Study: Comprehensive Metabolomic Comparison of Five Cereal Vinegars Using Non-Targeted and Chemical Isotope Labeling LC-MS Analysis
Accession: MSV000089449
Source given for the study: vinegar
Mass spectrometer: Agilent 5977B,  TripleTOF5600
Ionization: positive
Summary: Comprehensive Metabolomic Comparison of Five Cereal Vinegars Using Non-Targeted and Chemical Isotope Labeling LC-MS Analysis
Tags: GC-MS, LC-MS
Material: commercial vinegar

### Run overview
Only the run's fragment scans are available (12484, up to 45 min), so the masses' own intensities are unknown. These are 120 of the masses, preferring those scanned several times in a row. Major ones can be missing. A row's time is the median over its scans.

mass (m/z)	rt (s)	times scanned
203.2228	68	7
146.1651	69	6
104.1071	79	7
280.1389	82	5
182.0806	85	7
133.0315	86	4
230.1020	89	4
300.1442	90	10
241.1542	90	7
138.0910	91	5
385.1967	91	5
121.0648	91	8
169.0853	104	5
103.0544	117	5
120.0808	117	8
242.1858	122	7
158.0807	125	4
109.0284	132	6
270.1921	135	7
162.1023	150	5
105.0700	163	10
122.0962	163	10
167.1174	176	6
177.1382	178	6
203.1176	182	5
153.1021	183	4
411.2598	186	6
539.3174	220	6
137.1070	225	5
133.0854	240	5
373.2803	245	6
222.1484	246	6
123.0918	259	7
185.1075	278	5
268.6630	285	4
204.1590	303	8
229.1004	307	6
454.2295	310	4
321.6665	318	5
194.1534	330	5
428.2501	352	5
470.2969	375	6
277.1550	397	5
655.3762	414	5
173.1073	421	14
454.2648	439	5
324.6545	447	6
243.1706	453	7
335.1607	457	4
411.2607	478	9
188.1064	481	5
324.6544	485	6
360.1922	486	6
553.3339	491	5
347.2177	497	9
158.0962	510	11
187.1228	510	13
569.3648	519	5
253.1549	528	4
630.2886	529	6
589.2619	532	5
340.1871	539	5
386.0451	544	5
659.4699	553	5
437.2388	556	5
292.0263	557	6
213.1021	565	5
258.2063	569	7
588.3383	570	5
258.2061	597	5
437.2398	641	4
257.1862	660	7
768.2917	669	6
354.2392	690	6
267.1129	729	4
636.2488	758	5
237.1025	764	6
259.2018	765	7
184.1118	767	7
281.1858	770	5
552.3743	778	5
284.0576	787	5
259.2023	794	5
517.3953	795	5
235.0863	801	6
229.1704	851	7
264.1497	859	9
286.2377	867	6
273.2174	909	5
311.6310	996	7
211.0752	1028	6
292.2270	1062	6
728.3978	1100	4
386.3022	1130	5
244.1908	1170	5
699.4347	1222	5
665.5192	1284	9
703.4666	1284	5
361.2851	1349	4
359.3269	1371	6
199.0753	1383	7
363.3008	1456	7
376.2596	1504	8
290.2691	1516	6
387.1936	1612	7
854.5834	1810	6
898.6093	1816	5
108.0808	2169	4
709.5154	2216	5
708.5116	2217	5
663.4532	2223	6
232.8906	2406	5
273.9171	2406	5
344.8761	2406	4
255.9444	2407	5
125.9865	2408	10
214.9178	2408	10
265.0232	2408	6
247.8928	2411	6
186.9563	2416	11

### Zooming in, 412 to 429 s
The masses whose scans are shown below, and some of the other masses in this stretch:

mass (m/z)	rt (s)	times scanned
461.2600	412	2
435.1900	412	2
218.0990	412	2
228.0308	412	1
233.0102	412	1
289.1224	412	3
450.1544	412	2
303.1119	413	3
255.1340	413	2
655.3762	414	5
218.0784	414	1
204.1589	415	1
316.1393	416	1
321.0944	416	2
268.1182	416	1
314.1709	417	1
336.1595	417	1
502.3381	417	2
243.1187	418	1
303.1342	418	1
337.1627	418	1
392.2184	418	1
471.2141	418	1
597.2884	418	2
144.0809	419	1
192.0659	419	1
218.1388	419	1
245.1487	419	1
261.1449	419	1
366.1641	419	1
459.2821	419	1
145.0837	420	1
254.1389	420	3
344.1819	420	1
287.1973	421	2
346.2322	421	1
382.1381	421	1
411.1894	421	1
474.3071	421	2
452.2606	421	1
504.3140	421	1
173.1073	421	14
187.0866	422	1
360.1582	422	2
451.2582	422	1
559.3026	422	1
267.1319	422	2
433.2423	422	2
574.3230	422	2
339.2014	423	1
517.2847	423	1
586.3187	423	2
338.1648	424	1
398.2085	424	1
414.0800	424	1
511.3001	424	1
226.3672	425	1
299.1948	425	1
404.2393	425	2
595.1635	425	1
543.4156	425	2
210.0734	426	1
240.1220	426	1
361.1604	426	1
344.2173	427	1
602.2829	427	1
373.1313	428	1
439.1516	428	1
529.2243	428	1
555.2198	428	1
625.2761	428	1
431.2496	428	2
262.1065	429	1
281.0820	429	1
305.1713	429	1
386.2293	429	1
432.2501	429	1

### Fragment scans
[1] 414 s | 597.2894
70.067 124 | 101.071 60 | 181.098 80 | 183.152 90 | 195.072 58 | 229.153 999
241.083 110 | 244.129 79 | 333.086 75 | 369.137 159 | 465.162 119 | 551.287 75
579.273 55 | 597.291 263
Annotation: Likely formula C26H40N6O10 ([M+H]+, ion C26H41N6O10+).
Possible structures for C26H40N6O10 [M+H]+ (probability): CCC(C)C(NC(=O)C1CCCN1C(=O)C(CCC(N)=O)NC(=O)C(CCC(=O)O)NC(=O)C1CCC(=O)N1)C(=O)O (in silico): 11% | CC(C)CC(NC(=O)C1CCCN1C(=O)C(CCC(N)=O)NC(=O)C(CCC(=O)O)NC(=O)C1CCC(=O)N1)C(=O)O (in silico): 3% | not listed: 86%
Peak formulas, by exact mass: 101.071 C4H9N2O+ | 181.098 C9H13N2O2+ | 195.072 C4H11N4O5+ | 244.129 C10H18N3O4+ | 369.137 C10H21N6O9+ | 465.162 C20H25N4O9+ | 551.287 C25H39N6O8+ (loss of CH2O2) | 597.291 C26H41N6O10+ (precursor)

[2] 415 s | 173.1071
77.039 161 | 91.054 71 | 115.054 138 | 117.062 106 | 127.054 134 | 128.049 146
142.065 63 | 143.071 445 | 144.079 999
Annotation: Losses from the precursor: C2H7N to 128.049. Low-mass fragments fit 142.065 C10H8N+, 91.054 C7H7+, 77.039 C6H5+.

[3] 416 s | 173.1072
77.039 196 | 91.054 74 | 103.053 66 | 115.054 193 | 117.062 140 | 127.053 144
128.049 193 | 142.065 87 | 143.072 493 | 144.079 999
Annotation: Composition C11H13N2+; not identified further. Likely class: Indoles and derivatives.
Peak formulas, by exact mass: 77.039 C6H5+ (loss of C5H8N2) | 91.054 C7H7+ (loss of C4H6N2) | 103.053 C8H7+ (loss of C3H6N2) | 115.054 C9H7+ (loss of C2H6N2) | 127.053 C10H7+ (loss of CH6N2) | 128.049 C9H6N+ (loss of C2H7N) | 142.065 C10H8N+ (loss of CH5N) | 143.072 C10H9N+•

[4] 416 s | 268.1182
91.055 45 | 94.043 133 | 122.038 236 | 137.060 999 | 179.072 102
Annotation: Composition C13H18NO5+; not identified further. Likely class: Carboxylic acids and derivatives.
Peak formulas, by exact mass: 91.055 C7H7+ | 137.060 C8H9O2+ | 179.072 C10H11O3+ (loss of C3H7NO2)

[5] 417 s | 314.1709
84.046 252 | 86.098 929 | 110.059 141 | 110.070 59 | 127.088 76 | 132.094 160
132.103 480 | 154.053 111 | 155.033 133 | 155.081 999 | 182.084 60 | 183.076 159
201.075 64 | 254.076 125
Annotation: Best ion formula, uncertain: C14H24N3O5+. This scan alone may not settle the call.

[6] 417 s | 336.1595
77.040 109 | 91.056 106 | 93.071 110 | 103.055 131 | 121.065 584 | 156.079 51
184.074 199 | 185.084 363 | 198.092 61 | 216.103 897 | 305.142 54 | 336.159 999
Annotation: Likely formula C21H21NO3 ([M+H]+, ion C21H22NO3+).
Peak formulas, by exact mass: 93.071 C7H9+ | 103.055 C8H7+ | 121.065 C8H9O+ | 185.084 C12H11NO+• | 198.092 C13H12NO+ | 216.103 C13H14NO2+ | 336.159 C21H22NO3+ (precursor)

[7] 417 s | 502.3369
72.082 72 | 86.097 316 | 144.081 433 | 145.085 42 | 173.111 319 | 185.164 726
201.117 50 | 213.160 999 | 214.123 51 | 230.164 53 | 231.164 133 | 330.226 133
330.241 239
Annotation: Low-mass fragments fit 144.081 C10H10N+, 86.097 C5H12N+. Often a marker: 86.097 (leucine or isoleucine immonium); isomers are possible.

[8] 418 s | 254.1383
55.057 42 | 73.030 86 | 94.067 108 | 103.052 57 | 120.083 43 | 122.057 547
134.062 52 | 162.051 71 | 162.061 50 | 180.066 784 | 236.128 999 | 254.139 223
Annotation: Tentative formulas, best first: C13H20NO4+ 0.92. The first would be C13H19NO4 as [M+H]+. If C13H20NO4+: peaks explained: 236.128 C13H18NO3+, 180.066 C9H10NO3+. Losses from the precursor: H2O to 236.128.

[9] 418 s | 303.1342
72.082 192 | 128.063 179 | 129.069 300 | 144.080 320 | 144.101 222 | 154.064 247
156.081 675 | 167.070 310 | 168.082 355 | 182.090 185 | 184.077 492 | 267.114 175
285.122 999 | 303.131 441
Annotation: Tentative formulas, best first: C16H19N2O4+ 0.88. The first would be C16H18N2O4 as [M+H]+. If C16H19N2O4+: peaks explained: 285.122 C16H17N2O3+, 267.114 C16H15N2O2+, 184.077 C12H10NO+, 168.082 C12H10N+, 167.070 C9H11O3+, 156.081 C11H10N+, 154.064 C11H8N+, 144.101 C7H14NO2+, 144.080 C10H10N+, 129.069 C10H9+. Losses from the precursor: 2 H2O to 267.114.

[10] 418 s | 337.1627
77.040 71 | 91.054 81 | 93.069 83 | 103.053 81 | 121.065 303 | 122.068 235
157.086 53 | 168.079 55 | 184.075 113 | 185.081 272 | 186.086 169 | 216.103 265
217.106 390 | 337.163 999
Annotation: Best ion formula, uncertain: C21H22NO3+. The selected precursor is its M+1 isotope peak.

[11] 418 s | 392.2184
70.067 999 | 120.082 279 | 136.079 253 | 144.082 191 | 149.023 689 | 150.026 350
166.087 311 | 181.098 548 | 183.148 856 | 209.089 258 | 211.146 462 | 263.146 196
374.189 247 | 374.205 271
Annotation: Low-mass fragments fit 166.087 C9H12NO2+, 120.082 C8H10N+. Often a marker: 120.082 (phenylalanine immonium); isomers are possible.

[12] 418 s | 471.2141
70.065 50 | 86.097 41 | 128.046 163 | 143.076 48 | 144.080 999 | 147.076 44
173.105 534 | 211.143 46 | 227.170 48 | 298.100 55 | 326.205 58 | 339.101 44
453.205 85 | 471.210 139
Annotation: Tentative formulas, best first: C22H35N2O7S+ 0.16. Low-mass fragments fit 144.080 C10H10N+, 70.065 C4H8N+.

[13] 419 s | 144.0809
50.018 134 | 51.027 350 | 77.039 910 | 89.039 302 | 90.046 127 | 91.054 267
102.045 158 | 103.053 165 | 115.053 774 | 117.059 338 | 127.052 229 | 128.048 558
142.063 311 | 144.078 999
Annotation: Low-mass fragments fit 89.039 C7H5+, 77.039 C6H5+.

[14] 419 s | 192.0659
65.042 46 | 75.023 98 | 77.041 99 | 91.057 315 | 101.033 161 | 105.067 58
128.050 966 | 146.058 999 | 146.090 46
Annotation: Best ion formula, uncertain: C10H10NO3+. This spectrum alone may not be enough to confirm it.

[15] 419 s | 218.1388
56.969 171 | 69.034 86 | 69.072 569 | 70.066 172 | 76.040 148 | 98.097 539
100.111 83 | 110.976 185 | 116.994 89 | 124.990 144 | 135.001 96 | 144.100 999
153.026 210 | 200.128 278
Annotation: Composition C10H20NO4+; not identified further. Some main peaks are unassigned, so the spectrum may be mixed.

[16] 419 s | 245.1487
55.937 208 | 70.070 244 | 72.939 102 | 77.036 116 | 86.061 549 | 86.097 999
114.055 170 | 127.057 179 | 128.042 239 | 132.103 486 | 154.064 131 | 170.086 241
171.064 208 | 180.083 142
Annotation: Likely formula C11H20N2O4 ([M+H]+, ion C11H21N2O4+).

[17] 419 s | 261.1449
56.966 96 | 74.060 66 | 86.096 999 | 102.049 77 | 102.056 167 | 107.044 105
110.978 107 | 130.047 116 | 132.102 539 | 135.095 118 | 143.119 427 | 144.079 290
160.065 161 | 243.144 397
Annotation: Likely formula C11H20N2O5 ([M+H]+, ion C11H21N2O5+).
Possible structures for C11H20N2O5 [M+H]+ (probability): 2-[[(4S)-4-amino-4-carboxybutanoyl]amino]hexanoic acid, CCCCC(NC(=O)CCC(N)C(=O)O)C(=O)O: 6% | gamma-Glu-Ile, CCC(C)C(NC(=O)CCC(N)C(=O)O)C(=O)O: 4% | not listed: 90%
Peak formulas, by exact mass: 74.060 C3H8NO+ | 86.096 C5H12N+ | 102.056 C4H8NO2+ | 107.044 C2H7N2O3+ | 132.102 C6H14NO2+ | 143.119 C7H15N2O+

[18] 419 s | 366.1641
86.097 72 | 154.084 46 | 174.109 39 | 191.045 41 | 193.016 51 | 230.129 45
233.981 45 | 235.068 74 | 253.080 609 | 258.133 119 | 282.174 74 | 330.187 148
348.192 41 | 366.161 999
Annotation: Composition C15H25N3NaO6+; not identified further. This ion alone may not settle the call.
Peak formulas, by exact mass: 86.097 C5H12N+ | 154.084 C6H13NNaO2+ | 191.045 C9H7N2O3+ | 230.129 C13H16N3O+ | 235.068 C9H12N2NaO4+ | 253.080 C9H14N2NaO5+ | 366.161 C15H25N3NaO6+ (precursor)

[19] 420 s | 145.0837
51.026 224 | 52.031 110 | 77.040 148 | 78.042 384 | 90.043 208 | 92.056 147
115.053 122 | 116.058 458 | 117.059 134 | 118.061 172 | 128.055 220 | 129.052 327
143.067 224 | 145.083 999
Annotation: Best ion formula, uncertain: C10H10N+. The selected precursor is its M+1 isotope peak.

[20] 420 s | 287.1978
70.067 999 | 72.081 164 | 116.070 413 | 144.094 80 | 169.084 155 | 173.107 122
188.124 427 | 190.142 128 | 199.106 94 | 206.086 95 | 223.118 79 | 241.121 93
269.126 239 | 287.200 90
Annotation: Low-mass fragments fit 116.070 C5H10NO2+, 72.081 C4H10N+.

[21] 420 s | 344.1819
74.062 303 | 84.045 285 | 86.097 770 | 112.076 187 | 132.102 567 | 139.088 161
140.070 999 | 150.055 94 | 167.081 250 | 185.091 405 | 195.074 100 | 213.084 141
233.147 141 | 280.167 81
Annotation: Composition C15H26N3O6+; not identified further.
Peak formulas, by exact mass: 84.045 C4H6NO+ | 86.097 C5H12N+ | 112.076 C6H10NO+ | 132.102 C6H14NO2+ | 139.088 C7H11N2O+ | 140.070 C7H10NO2+ | 150.055 C8H8NO2+ | 167.081 C8H11N2O2+ | 185.091 C8H13N2O3+ | 280.167 C14H22N3O3+ (loss of CH2O2 + H2O)

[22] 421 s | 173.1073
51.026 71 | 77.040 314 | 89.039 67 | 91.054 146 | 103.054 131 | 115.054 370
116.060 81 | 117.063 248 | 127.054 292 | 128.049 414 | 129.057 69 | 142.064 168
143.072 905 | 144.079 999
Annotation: Composition C11H13N2+; not identified further.
Peak formulas, by exact mass: 89.039 C7H5+ (loss of C4H8N2) | 91.054 C7H7+ (loss of C4H6N2) | 103.054 C8H7+ (loss of C3H6N2) | 115.054 C9H7+ (loss of C2H6N2) | 127.054 C10H7+ (loss of CH6N2) | 128.049 C9H6N+ (loss of C2H7N) | 142.064 C10H8N+ (loss of CH5N) | 143.072 C10H9N+•

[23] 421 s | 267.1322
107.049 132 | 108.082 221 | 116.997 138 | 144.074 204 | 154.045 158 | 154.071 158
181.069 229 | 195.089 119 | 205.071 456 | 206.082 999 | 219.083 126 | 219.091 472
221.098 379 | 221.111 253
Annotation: Best ion formula, uncertain: C11H20N2NaO4+. This ion alone may not settle the call.

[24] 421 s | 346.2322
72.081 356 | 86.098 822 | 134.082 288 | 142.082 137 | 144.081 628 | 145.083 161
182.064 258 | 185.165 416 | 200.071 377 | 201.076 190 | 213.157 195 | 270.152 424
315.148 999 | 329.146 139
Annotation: Low-mass fragments fit 144.081 C10H10N+, 86.098 C5H12N+, 72.081 C4H10N+. Often a marker: 86.098 (leucine or isoleucine immonium); isomers are possible.

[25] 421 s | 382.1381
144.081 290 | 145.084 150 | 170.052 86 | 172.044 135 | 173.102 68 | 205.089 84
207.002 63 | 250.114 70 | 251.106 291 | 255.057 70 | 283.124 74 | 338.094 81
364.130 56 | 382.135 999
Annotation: Tentative formulas, best first: C18H19F3N3O3+ 0.67. The first would be C18H18F3N3O3 as [M+H]+. If C18H19F3N3O3+: fragments: 255.057 C11H9F2N2O3+, 250.114 C13H14F2N3+, 207.002 C6H2F3N2O3+, 170.052 C7H6F2N3+.

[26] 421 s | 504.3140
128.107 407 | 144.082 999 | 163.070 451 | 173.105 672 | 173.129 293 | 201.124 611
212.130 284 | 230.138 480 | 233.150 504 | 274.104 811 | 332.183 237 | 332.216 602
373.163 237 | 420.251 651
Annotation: Low-mass fragments fit 144.082 C10H10N+.

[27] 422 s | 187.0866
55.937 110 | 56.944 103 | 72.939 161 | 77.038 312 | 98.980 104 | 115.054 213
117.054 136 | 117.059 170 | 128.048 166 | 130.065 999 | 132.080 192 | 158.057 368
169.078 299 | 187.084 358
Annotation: Best ion formula, uncertain: C11H11N2O+. This spectrum alone may not be enough to confirm it.

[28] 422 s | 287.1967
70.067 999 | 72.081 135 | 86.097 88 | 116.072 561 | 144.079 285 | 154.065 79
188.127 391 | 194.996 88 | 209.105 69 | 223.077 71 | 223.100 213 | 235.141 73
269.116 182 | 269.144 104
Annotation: Low-mass fragments fit 116.072 C5H10NO2+, 86.097 C5H12N+, 72.081 C4H10N+.

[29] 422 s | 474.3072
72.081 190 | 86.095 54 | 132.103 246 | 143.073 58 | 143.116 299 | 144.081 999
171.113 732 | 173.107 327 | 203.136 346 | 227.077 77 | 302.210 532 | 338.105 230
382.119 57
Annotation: Low-mass fragments fit 144.081 C10H10N+, 132.103 C6H14NO2+, 72.081 C4H10N+.

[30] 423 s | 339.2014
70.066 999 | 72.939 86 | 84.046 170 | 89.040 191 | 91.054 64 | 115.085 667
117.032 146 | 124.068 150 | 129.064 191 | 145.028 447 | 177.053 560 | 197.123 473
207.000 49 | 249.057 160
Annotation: [M+H]+ of C16H26N4O4; probably CC(C)CC(NC(=O)C1CCC(=O)N1)C(=O)N1CCCC1C(N)=O or a near isomer. Likely class: Polypeptides.
Peak formulas, by exact mass: 70.066 C4H8N+ | 91.054 C7H7+ | 145.028 C9H5O2+ | 177.053 C8H7N3O2+• | 197.123 C5H17N4O4+

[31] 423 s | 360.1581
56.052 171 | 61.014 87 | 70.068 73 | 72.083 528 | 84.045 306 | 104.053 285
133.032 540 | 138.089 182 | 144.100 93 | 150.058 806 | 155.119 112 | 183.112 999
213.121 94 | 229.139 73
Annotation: Composition C15H26N3O5S+; not identified further.
Possible structures (probability): Glu-Val-Met, CSCCC(NC(=O)C(NC(=O)C(N)CCC(=O)O)C(C)C)C(=O)O as [M+H-H2O]+: 7% | CSCCC(NC(=O)C(NC(=O)C1CCC(=O)N1)C(C)C)C(=O)O as [M+H]+ (in silico): 3% | not listed: 90%
Peak formulas, by exact mass: 84.045 C4H6NO+ | 104.053 C4H10NS+ | 133.032 C5H9O2S+ | 150.058 C5H12NO2S+ | 183.112 C9H15N2O2+

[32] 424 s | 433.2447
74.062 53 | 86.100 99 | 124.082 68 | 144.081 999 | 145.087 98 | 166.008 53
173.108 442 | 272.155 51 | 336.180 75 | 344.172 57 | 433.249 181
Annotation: Best ion formula, uncertain: C22H33N4O5+. This spectrum alone may not be enough to confirm it.
Peak formulas, by exact mass: 144.081 C10H10N+ | 173.108 C11H13N2+ | 336.180 C18H26NO5+ (loss of C4H7N3) | 433.249 C22H33N4O5+ (precursor)

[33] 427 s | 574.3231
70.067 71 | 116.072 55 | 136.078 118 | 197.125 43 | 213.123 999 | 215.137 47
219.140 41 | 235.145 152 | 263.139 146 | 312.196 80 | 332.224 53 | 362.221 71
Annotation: Likely formula C29H43N5O7 ([M+H]+, ion C29H44N5O7+).
Peak formulas, by exact mass: 116.072 C5H10NO2+ | 197.125 C5H17N4O4+ | 213.123 C10H17N2O3+ | 219.140 C14H19O2+ | 235.145 C13H19N2O2+ | 263.139 C14H19N2O3+ | 312.196 C20H26NO2+ | 332.224 C20H30NO3+

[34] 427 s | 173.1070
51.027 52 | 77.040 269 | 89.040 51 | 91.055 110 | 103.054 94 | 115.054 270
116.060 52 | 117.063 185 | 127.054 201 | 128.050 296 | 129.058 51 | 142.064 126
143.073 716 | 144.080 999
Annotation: Composition C11H13N2+; not identified further. Likely class: Indoles and derivatives.
Peak formulas, by exact mass: 89.040 C7H5+ (loss of C4H8N2) | 91.055 C7H7+ (loss of C4H6N2) | 103.054 C8H7+ (loss of C3H6N2) | 115.054 C9H7+ (loss of C2H6N2) | 127.054 C10H7+ (loss of CH6N2) | 128.050 C9H6N+ (loss of C2H7N) | 142.064 C10H8N+ (loss of CH5N) | 143.073 C10H9N+• | 144.080 C10H10N+ (loss of CH3N)

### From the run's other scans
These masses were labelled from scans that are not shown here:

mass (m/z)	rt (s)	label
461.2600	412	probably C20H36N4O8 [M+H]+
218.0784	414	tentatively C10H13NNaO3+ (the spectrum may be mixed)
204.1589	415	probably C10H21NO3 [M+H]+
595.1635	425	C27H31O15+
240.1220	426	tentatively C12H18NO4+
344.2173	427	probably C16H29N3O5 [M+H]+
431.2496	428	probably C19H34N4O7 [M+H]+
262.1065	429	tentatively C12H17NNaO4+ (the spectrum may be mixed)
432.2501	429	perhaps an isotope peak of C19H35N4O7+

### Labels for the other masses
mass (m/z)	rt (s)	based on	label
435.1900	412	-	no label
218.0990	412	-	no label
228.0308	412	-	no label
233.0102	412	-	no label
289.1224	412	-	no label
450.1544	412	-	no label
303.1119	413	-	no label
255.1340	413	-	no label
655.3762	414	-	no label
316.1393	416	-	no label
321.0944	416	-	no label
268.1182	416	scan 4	C13H18NO5+
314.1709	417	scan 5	tentatively C14H24N3O5+
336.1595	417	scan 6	probably C21H21NO3 [M+H]+
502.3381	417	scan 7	no label
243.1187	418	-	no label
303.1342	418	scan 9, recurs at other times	no label (perhaps background, or a peak's tail)
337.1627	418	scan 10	perhaps an isotope peak of C21H22NO3+
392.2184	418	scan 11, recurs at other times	no label (perhaps background, or a peak's tail)
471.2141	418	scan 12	no label
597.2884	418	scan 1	probably C26H40N6O10 [M+H]+
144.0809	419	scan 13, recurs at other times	no label (perhaps background, or a peak's tail)
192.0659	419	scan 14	tentatively C10H10NO3+
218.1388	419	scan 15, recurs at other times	probably C10H20NO4+ (the spectrum may be mixed) (perhaps background, or a peak's tail)
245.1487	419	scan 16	probably C11H20N2O4 [M+H]+
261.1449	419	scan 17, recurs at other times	probably C11H20N2O5 [M+H]+ (perhaps background, or a peak's tail)
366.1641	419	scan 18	probably C15H25N3NaO6+
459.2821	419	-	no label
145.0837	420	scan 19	perhaps an isotope peak of C10H10N+
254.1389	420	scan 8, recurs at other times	no label (perhaps background, or a peak's tail)
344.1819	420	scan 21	C15H26N3O6+
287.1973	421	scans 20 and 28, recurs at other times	no label (perhaps background, or a peak's tail)
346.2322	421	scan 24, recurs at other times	no label (perhaps background, or a peak's tail)
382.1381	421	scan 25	no label
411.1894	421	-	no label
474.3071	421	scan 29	no label
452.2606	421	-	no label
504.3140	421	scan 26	no label
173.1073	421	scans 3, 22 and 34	C11H13N2+
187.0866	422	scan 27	tentatively C11H11N2O+
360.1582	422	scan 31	C15H26N3O5S+
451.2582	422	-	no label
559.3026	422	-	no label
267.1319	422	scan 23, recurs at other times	tentatively C11H20N2NaO4+ (perhaps background, or a peak's tail)
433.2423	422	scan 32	tentatively C22H33N4O5+
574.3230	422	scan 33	probably C29H43N5O7 [M+H]+
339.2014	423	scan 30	likely CC(C)CC(NC(=O)C1CCC(=O)N1)C(=O)N1CCCC1C(N)=O or an isomer, C16H26N4O4 [M+H]+
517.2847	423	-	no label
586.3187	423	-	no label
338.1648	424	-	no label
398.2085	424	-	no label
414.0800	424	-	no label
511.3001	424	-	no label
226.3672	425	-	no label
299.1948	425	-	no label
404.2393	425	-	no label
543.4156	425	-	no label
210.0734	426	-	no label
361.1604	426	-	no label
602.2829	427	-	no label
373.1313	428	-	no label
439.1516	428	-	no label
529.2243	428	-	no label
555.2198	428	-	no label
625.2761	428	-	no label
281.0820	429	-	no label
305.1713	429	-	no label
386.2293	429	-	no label